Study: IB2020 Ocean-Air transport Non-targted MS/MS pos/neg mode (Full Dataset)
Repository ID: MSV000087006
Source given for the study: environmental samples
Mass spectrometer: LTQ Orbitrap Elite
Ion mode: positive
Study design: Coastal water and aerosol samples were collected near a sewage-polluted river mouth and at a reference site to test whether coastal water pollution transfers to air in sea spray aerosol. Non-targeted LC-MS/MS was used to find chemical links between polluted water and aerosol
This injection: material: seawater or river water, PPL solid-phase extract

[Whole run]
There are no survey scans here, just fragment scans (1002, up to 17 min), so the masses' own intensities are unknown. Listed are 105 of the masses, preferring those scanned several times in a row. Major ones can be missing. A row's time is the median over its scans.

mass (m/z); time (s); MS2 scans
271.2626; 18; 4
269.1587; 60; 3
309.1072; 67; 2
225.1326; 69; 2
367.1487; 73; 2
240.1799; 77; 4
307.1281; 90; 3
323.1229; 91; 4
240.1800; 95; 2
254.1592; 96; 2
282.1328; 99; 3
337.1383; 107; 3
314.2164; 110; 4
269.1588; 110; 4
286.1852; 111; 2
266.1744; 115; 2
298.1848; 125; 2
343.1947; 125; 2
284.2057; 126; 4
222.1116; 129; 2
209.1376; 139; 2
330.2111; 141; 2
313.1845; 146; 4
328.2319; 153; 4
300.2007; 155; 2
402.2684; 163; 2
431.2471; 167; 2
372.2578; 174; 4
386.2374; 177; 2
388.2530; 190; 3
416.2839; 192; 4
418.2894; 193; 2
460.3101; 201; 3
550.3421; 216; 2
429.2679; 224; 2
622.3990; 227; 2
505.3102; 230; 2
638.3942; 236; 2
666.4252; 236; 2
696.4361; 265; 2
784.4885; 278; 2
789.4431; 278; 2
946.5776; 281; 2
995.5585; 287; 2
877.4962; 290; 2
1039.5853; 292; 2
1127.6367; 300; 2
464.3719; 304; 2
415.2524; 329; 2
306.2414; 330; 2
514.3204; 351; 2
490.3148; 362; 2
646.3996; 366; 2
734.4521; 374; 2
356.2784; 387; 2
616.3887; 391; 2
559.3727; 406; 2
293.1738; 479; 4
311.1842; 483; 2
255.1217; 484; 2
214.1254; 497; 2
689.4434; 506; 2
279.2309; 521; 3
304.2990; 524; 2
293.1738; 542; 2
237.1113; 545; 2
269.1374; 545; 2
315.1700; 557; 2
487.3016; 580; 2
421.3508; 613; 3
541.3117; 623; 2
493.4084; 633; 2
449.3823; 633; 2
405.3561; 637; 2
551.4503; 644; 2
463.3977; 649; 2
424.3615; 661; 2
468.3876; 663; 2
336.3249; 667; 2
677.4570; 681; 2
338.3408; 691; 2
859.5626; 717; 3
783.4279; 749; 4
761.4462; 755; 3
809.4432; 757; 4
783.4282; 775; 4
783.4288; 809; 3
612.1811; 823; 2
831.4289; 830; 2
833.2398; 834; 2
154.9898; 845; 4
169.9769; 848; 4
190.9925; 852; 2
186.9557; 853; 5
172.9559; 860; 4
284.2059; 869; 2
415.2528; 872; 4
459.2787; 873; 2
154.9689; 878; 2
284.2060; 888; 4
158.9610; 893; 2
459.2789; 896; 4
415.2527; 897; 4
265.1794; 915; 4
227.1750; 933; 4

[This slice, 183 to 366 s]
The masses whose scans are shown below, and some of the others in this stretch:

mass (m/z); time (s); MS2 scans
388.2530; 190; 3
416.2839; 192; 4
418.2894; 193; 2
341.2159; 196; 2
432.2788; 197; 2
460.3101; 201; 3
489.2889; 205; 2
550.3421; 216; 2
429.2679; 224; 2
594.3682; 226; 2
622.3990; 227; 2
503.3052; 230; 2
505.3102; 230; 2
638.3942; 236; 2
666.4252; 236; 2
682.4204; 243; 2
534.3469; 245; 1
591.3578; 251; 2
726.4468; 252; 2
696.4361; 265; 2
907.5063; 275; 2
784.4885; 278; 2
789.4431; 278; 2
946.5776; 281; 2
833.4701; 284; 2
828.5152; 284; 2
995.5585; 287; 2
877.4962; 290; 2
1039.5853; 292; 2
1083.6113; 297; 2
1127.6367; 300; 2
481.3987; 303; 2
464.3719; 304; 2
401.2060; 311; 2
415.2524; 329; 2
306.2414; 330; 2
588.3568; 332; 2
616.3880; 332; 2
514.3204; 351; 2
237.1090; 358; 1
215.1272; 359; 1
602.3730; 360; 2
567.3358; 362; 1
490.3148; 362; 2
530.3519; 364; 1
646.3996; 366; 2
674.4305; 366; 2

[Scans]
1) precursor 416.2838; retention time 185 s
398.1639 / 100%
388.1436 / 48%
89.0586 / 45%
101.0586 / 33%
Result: Tentative composition C18H42NO9+. A better scan would help confirm this.

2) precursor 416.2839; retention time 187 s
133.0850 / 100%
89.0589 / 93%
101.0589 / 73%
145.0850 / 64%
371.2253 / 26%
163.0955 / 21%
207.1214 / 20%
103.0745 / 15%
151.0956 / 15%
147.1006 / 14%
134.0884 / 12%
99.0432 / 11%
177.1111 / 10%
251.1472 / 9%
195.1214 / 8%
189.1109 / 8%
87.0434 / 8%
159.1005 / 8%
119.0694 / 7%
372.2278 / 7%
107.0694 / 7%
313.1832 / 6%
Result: Likely formula C18H38O9 ([M+NH4]+, ion C18H42NO9+). (p = 0.81).
Peak assignments: 87.0434 C4H7O2+; 89.0589 C4H9O2+; 99.0432 C5H7O2+; 101.0589 C5H9O2+; 103.0745 C5H11O2+; 107.0694 C4H11O3+; 119.0694 C5H11O3+; 133.0850 C6H13O3+; 145.0850 C7H13O3+; 147.1006 C7H15O3+; 151.0956 C6H15O4+; 159.1005 C8H15O3+; 163.0955 C7H15O4+; 177.1111 C8H17O4+; 189.1109 C9H17O4+; 195.1214 C8H19O5+; 207.1214 C9H19O5+; 313.1832 C13H29O8+; 371.2253 C16H35O9+

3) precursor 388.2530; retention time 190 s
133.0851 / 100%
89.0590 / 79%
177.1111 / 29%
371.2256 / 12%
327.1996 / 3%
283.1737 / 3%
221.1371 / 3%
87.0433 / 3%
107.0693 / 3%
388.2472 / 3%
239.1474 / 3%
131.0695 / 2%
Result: [M+NH4]+ of C16H34O9, probably Octaethylene glycol, OCCOCCOCCOCCOCCOCCOCCOCCO. (p = 0.90).
Peak assignments: 89.0590 C4H9O2+ from *CCOCCO; 133.0851 C6H13O3+ from *CCOCCOCCO; 177.1111 C8H17O4+ from *CCOCCOCCOCCO; 371.2256 C16H35O9+; 388.2472 precursor
Structure candidates for C16H34O9 [M+NH4]+, most likely first: Octaethylene glycol, OCCOCCOCCOCCOCCOCCOCCOCCO: 90%; other: 10%

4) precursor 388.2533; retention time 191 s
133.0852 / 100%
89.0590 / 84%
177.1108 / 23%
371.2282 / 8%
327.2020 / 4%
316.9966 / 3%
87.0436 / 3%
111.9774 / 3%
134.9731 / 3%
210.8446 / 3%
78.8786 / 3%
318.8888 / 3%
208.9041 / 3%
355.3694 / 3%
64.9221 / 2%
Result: [M+NH4]+ of C16H34O9, probably Octaethylene glycol, OCCOCCOCCOCCOCCOCCOCCOCCO. (p = 0.90).
Peak assignments: 89.0590 C4H9O2+ from *CCOCCO; 133.0852 C6H13O3+ from *CCOCCOCCO; 177.1108 C8H17O4+ from *CCOCCOCCOCCO
Structure candidates for C16H34O9 [M+NH4]+, most likely first: Octaethylene glycol, OCCOCCOCCOCCOCCOCCOCCOCCO: 90%; other: 10%

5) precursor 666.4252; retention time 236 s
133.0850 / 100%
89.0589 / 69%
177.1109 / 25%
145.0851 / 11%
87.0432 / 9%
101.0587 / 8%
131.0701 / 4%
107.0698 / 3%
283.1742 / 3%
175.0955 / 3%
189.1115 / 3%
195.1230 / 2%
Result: Likely formula C29H60O15 ([M+NH4]+, ion C29H64NO15+). (p = 0.81).
Peak assignments: 87.0432 C4H7O2+; 89.0589 C4H9O2+; 101.0587 C5H9O2+; 131.0701 C6H11O3+; 133.0850 C6H13O3+; 145.0851 C7H13O3+; 177.1109 C8H17O4+
Structure candidates for C29H60O15 [M+NH4]+, most likely first: COCCOCCOCCOCCOCCOCCOCCOCCOCCOCCOCCOCCOCCOCCO: 16%; OCCOCCOCCOCCOCCOCCOCCCOCCOCCOCCOCCOCCOCCOCCO (in silico): 6%; other: 78%

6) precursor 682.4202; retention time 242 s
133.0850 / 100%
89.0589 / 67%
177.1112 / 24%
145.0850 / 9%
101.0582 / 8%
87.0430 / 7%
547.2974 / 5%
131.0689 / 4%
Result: Likely formula C29H60O16 ([M+NH4]+, ion C29H64NO16+). (p = 0.79).
Peak assignments: 87.0430 C4H7O2+; 89.0589 C4H9O2+; 101.0582 C5H9O2+; 133.0850 C6H13O3+; 145.0850 C7H13O3+; 177.1112 C8H17O4+
Structure candidates for C29H60O16 [M+NH4]+, most likely first: OCCOCCOCCOCCOCCOCCOCCOCC(O)COCCOCCOCCOCCOCCOCCO (in silico): 9%; COC(O)COCCOCCOCCOCCOCCOCCOCCOCCOCCOCCOCCOCCOCCO: 5%; OCCOCCOCCOCCOCCOCCOCC(O)CC(O)COCCOCCOCCOCCOCCOCCO (in silico): 3%; other: 83%

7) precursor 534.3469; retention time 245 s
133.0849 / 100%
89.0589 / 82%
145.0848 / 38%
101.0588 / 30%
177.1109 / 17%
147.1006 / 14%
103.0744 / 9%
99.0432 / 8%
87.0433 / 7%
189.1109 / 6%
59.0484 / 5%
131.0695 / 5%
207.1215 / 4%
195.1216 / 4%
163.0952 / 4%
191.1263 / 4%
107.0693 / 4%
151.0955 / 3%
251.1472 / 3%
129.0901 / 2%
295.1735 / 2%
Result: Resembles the [M+NH4]+ spectrum of undecaethylene glycol (OCCOCCOCCOCCOCCOCCOCCOCCOCCOCCOCCO, m/z 520.3328); the precursor differs by +CH2. That gives C23H48O12 ([M+NH4]+). Treat the relationship as a lead only.
Peak assignments: 87.0433 C4H7O2+; 89.0589 C4H9O2+; 101.0588 C5H9O2+; 103.0744 C5H11O2+; 131.0695 C6H11O3+; 133.0849 C6H13O3+; 145.0848 C7H13O3+; 147.1006 C7H15O3+; 177.1109 C8H17O4+; 189.1109 C9H17O4+; 191.1263 C9H19O4+

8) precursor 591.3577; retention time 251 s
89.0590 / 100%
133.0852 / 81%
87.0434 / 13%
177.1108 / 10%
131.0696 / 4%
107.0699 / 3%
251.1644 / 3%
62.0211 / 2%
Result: [M+H]+ of C26H54O14, probably HO-PEG13-OH, OCCOCCOCCOCCOCCOCCOCCOCCOCCOCCOCCOCCOCCO. (p = 0.79). Likely class: Organooxygen compounds.
Peak assignments: 87.0434 C4H7O2+; 89.0590 C4H9O2+ from *CCOCCO; 131.0696 C6H11O3+; 133.0852 C6H13O3+ from *CCOCCOCCO; 177.1108 C8H17O4+ from *CCOCCOCCOCCO
Structure candidates for C26H54O14 [M+H]+, most likely first: HO-PEG13-OH, OCCOCCOCCOCCOCCOCCOCCOCCOCCOCCOCCOCCOCCO: 79%; other: 21%

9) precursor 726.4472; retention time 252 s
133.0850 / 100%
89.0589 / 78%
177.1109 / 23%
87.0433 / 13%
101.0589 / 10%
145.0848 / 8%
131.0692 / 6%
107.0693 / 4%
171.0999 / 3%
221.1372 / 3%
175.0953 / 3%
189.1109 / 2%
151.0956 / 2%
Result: Likely formula C31H64O17 ([M+NH4]+, ion C31H68NO17+). (p = 0.81).
Peak assignments: 87.0433 C4H7O2+; 89.0589 C4H9O2+; 101.0589 C5H9O2+; 107.0693 C4H11O3+; 131.0692 C6H11O3+; 133.0850 C6H13O3+; 145.0848 C7H13O3+; 177.1109 C8H17O4+
Structure candidates for C31H64O17 [M+NH4]+, most likely first: OCCOCCOCCOCCOCCOCCOCCOCC(O)COCCOCCOCCOCCOCCOCCOCCO (in silico): 7%; OCCOCCOCCOCCOCCOCCOCCOCCOCC(O)COCCOCCOCCOCCOCCOCCO (in silico): 3%; other: 90%

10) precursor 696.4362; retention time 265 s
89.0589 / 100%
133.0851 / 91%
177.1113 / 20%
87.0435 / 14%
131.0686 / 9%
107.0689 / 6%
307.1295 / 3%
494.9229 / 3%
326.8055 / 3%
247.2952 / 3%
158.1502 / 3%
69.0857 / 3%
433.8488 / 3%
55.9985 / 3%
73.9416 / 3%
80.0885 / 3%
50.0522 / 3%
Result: [M+NH4]+ of C30H62O16, probably HO-PEG15-OH, OCCOCCOCCOCCOCCOCCOCCOCCOCCOCCOCCOCCOCCOCCOCCO. (p = 0.88). Likely class: Organooxygen compounds.
Peak assignments: 87.0435 C4H7O2+; 89.0589 C4H9O2+ from *CCOCCO; 107.0689 C4H11O3+ from *OCCOCCO; 131.0686 C6H11O3+; 133.0851 C6H13O3+ from *CCOCCOCCO; 177.1113 C8H17O4+ from *CCOCCOCCOCCO
Structure candidates for C30H62O16 [M+NH4]+, most likely first: HO-PEG15-OH, OCCOCCOCCOCCOCCOCCOCCOCCOCCOCCOCCOCCOCCOCCOCCO: 88%; other: 12%

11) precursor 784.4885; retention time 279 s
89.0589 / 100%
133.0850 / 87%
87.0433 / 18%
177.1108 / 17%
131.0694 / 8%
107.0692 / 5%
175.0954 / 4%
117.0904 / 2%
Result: [M+NH4]+ of C34H70O18, probably HO-PEG17-OH, OCCOCCOCCOCCOCCOCCOCCOCCOCCOCCOCCOCCOCCOCCOCCOCCOCCO. (p = 0.87).
Peak assignments: 87.0433 C4H7O2+; 89.0589 C4H9O2+ from *CCOCCO; 107.0692 C4H11O3+ from *OCCOCCO; 131.0694 C6H11O3+; 133.0850 C6H13O3+ from *CCOCCOCCO; 177.1108 C8H17O4+ from *CCOCCOCCOCCO
Structure candidates for C34H70O18 [M+NH4]+, most likely first: HO-PEG17-OH, OCCOCCOCCOCCOCCOCCOCCOCCOCCOCCOCCOCCOCCOCCOCCOCCOCCO: 87%; other: 13%

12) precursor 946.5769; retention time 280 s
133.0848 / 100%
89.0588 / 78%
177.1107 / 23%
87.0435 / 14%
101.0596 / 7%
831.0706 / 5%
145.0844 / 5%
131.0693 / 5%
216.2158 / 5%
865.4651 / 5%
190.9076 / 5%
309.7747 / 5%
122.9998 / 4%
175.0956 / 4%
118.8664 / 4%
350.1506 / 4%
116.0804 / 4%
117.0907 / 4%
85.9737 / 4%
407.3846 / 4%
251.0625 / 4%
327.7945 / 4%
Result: Likely formula C41H84O22 ([M+NH4]+, ion C41H88NO22+). (p = 0.72).
Peak assignments: 87.0435 C4H7O2+; 89.0588 C4H9O2+; 101.0596 C5H9O2+; 117.0907 C6H13O2+; 131.0693 C6H11O3+; 133.0848 C6H13O3+; 145.0844 C7H13O3+; 175.0956 C8H15O4+; 177.1107 C8H17O4+; 350.1506 C25H20NO+; 407.3846 C27H51O2+

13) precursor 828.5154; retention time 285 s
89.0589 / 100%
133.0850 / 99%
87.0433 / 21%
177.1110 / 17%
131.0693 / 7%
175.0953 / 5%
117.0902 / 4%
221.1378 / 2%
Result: [M+NH4]+ of C36H74O19, probably OCCOCCOCCOCCOCCOCCOCCOCCOCCOCCOCCOCCOCCOCCOCCOCCOCCOCCO. (p = 0.70). Likely class: Organooxygen compounds.
Peak assignments: 87.0433 C4H7O2+; 89.0589 C4H9O2+ from *CCOCCO; 117.0902 C6H13O2+; 131.0693 C6H11O3+; 133.0850 C6H13O3+ from *CCOCCOCCO; 175.0953 C8H15O4+; 177.1110 C8H17O4+ from *CCOCCOCCOCCO
Structure candidates for C36H74O19 [M+NH4]+, most likely first: OCCOCCOCCOCCOCCOCCOCCOCCOCCOCCOCCOCCOCCOCCOCCOCCOCCOCCO: 70%; other: 30%

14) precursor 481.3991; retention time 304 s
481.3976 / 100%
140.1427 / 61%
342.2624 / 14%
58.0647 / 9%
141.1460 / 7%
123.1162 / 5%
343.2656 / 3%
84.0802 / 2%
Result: Likely formula C28H52N2O4 ([M+H]+, ion C28H53N2O4+). (p = 0.99). Likely class: Fatty Acyls.
Peak assignments: 58.0647 C3H8N+; 123.1162 C9H15+; 140.1427 C9H18N+; 342.2624 C19H36NO4+; 481.3976 precursor

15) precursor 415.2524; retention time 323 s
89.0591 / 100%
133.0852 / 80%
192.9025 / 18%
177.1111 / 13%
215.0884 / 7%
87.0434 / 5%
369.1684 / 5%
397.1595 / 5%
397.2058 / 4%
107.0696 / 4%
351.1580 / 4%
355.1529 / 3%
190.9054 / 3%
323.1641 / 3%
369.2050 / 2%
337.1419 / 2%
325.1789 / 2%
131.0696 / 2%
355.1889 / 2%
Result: [M+H]+ of C18H38O10; best candidate, uncertain: Nonaethylene glycol, OCCOCCOCCOCCOCCOCCOCCOCCOCCO. (p = 0.57).
Peak assignments: 87.0434 C4H7O2+; 89.0591 C4H9O2+; 133.0852 C6H13O3+; 177.1111 C8H17O4+
Structure candidates for C18H38O10 [M+H]+, most likely first: Nonaethylene glycol, OCCOCCOCCOCCOCCOCCOCCOCCOCCO: 57%; other: 43%

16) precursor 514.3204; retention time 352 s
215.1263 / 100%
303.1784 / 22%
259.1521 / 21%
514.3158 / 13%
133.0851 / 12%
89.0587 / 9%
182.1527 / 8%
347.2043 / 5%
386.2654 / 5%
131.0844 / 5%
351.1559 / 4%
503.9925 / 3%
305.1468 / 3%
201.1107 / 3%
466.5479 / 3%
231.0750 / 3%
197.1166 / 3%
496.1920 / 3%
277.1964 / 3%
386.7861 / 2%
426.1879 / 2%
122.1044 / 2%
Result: Likely formula C23H44O11 ([M+NH4]+, ion C23H48NO11+). (p = 0.86).
Peak assignments: 89.0587 C4H9O2+; 131.0844 C10H11+; 133.0851 C6H13O3+; 182.1527 C11H20NO+; 215.1263 C11H19O4+; 259.1521 C13H23O5+; 514.3158 precursor
Structure candidates for C23H44O11 [M+NH4]+, most likely first: O=C(O)CCCCCCCC(=O)OCCOCCOCCOCCOCCOCCOCCO (in silico): 15%; O=C(CCCCCCCC(=O)OCCOCCOCCOCCO)OCCOCCOCCO (in silico): 7%; other: 78%

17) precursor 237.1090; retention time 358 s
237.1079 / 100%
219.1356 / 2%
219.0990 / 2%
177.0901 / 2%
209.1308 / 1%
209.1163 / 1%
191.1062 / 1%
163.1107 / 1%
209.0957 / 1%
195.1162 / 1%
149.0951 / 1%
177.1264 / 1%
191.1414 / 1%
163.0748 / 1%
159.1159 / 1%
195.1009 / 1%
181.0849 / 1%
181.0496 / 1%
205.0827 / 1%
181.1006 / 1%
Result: Composition C11H18NaO4+; not identified further. Another ion of the same compound would help confirm this.

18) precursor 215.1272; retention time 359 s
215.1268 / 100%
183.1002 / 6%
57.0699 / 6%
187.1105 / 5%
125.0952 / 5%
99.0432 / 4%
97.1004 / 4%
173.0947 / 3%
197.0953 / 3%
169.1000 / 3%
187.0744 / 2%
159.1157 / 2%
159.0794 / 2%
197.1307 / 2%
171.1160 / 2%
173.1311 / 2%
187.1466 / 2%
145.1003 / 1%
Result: Tentative composition C11H19O4+.

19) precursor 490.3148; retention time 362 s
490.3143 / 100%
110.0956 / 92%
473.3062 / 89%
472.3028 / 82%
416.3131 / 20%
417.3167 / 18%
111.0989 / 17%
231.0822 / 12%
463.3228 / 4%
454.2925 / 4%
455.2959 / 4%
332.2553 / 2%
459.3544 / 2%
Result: Tentative composition C28H44NO6+. (p = 0.62).
Peak assignments: 110.0956 C7H12N+; 416.3131 C26H42NO3+; 472.3028 C28H42NO5+; 490.3143 precursor
Structure candidates for C28H43NO6 [M+H]+, most likely first: Borrelidin, CC1CC(C)CC(C)C(O)C(C#N)=CC=CCC(C2CCCC2C(=O)O)OC(=O)CC(O)C(C)C1: 18%; other: 82%

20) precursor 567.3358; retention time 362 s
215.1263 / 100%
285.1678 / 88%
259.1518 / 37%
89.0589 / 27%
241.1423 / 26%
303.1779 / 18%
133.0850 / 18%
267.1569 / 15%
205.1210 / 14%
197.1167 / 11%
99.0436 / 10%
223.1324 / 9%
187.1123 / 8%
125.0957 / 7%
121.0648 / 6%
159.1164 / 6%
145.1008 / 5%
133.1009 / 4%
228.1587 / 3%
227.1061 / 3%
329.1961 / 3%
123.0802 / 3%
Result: Likely formula C27H50O12 ([M+H]+, ion C27H51O12+). (p = 0.71).
Peak assignments: 89.0589 C4H9O2+; 99.0436 C5H7O2+; 121.0648 C8H9O+; 125.0957 C8H13O+; 133.0850 C6H13O3+; 133.1009 C10H13+; 145.1008 C11H13+; 159.1164 C12H15+; 197.1167 C11H17O3+; 205.1210 C13H17O2+; 215.1263 C11H19O4+; 241.1423 C13H21O4+; 259.1518 C13H23O5+; 267.1569 C15H23O4+; 285.1678 C15H25O5+; 303.1779 C15H27O6+

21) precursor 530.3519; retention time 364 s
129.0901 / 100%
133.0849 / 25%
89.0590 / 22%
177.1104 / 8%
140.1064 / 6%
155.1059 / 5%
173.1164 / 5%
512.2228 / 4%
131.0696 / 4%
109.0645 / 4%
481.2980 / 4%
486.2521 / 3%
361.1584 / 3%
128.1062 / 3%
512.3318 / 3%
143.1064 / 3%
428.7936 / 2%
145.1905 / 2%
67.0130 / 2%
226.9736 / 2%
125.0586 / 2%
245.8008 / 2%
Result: Likely formula C24H48O11 ([M+NH4]+, ion C24H52NO11+). (p = 0.90).
Peak assignments: 89.0590 C4H9O2+; 129.0901 C7H13O2+; 133.0849 C6H13O3+; 155.1059 C9H15O2+; 173.1164 C9H17O3+; 177.1104 C8H17O4+

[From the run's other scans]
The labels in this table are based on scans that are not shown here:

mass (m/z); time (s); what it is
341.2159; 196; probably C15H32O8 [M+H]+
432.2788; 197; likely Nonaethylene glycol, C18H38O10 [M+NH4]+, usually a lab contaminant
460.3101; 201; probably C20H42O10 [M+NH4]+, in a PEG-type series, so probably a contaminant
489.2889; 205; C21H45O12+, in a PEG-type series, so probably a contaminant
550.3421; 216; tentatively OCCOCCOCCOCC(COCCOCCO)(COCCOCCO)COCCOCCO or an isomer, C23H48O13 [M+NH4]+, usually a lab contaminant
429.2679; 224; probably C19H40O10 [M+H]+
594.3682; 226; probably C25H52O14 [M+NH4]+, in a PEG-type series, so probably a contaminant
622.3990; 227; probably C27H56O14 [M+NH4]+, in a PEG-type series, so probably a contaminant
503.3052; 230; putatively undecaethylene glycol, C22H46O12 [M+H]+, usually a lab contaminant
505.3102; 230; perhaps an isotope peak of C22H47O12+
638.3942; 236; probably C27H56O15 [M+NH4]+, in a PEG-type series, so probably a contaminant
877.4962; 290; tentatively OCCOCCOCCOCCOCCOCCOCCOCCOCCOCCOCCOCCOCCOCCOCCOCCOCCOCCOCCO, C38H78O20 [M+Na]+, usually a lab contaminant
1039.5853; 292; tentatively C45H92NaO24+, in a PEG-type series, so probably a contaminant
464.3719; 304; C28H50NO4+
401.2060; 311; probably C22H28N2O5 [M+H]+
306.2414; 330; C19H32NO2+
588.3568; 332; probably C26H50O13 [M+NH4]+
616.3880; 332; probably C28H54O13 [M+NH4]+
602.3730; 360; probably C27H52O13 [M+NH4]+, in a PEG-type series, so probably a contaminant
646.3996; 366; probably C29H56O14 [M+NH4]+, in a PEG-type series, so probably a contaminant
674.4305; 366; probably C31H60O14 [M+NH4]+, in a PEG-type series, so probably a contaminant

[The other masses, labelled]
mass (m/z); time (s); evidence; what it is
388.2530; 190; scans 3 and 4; likely Octaethylene glycol, C16H34O9 [M+NH4]+, usually a lab contaminant
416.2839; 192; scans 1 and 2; probably C18H38O9 [M+NH4]+, in a PEG-type series, so probably a contaminant
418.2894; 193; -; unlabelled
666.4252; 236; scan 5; probably C29H60O15 [M+NH4]+, in a PEG-type series, so probably a contaminant
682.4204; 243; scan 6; probably C29H60O16 [M+NH4]+, in a PEG-type series, so probably a contaminant
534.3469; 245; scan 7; probably C23H48O12 [M+NH4]+, in a PEG-type series, so probably a contaminant
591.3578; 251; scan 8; likely HO-PEG13-OH, C26H54O14 [M+H]+, usually a lab contaminant
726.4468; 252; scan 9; probably C31H64O17 [M+NH4]+, in a PEG-type series, so probably a contaminant
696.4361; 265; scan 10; likely HO-PEG15-OH, C30H62O16 [M+NH4]+, usually a lab contaminant
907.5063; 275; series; likely an ethoxylated polymer, one of a series with steps of C2H4O
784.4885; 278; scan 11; likely HO-PEG17-OH, C34H70O18 [M+NH4]+, usually a lab contaminant
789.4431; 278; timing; probably [M+Na]+ of the molecule that gives 784.4885 (likely HO-PEG17-OH), usually a lab contaminant
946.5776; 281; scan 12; probably C41H84O22 [M+NH4]+, in a PEG-type series, so probably a contaminant
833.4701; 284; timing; probably [M+Na]+ of the molecule that gives 828.5152 (C36H74O19), usually a lab contaminant
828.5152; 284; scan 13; likely OCCOCCOCCOCCOCCOCCOCCOCCOCCOCCOCCOCCOCCOCCOCCOCCOCCOCCO, C36H74O19 [M+NH4]+, usually a lab contaminant
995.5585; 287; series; likely an ethoxylated polymer, one of a series with steps of C2H4O
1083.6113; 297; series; likely an ethoxylated polymer, one of a series with steps of C2H4O
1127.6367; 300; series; likely an ethoxylated polymer, one of a series with steps of C2H4O
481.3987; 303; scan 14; probably C28H52N2O4 [M+H]+
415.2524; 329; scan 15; tentatively Nonaethylene glycol, C18H38O10 [M+H]+, usually a lab contaminant
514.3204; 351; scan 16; probably C23H44O11 [M+NH4]+, in a PEG-type series, so probably a contaminant
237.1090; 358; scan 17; probably C11H18NaO4+
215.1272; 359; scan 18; tentatively C11H19O4+
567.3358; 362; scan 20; probably C27H50O12 [M+H]+
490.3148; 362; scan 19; tentatively C28H44NO6+
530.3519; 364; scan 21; probably C24H48O11 [M+NH4]+

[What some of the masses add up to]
- At 278 s, 2 masses probably come from one molecule, likely HO-PEG17-OH (C34H70O18), usually a lab contaminant: 784.4885 [M+NH4]+ and 789.4431 [M+Na]+.
- At 284 s, 2 masses probably come from one molecule, likely OCCOCCOCCOCCOCCOCCOCCOCCOCCOCCOCCOCCOCCOCCOCCOCCOCCOCCO (C36H74O19), usually a lab contaminant: 828.5152 [M+NH4]+ and 833.4701 [M+Na]+.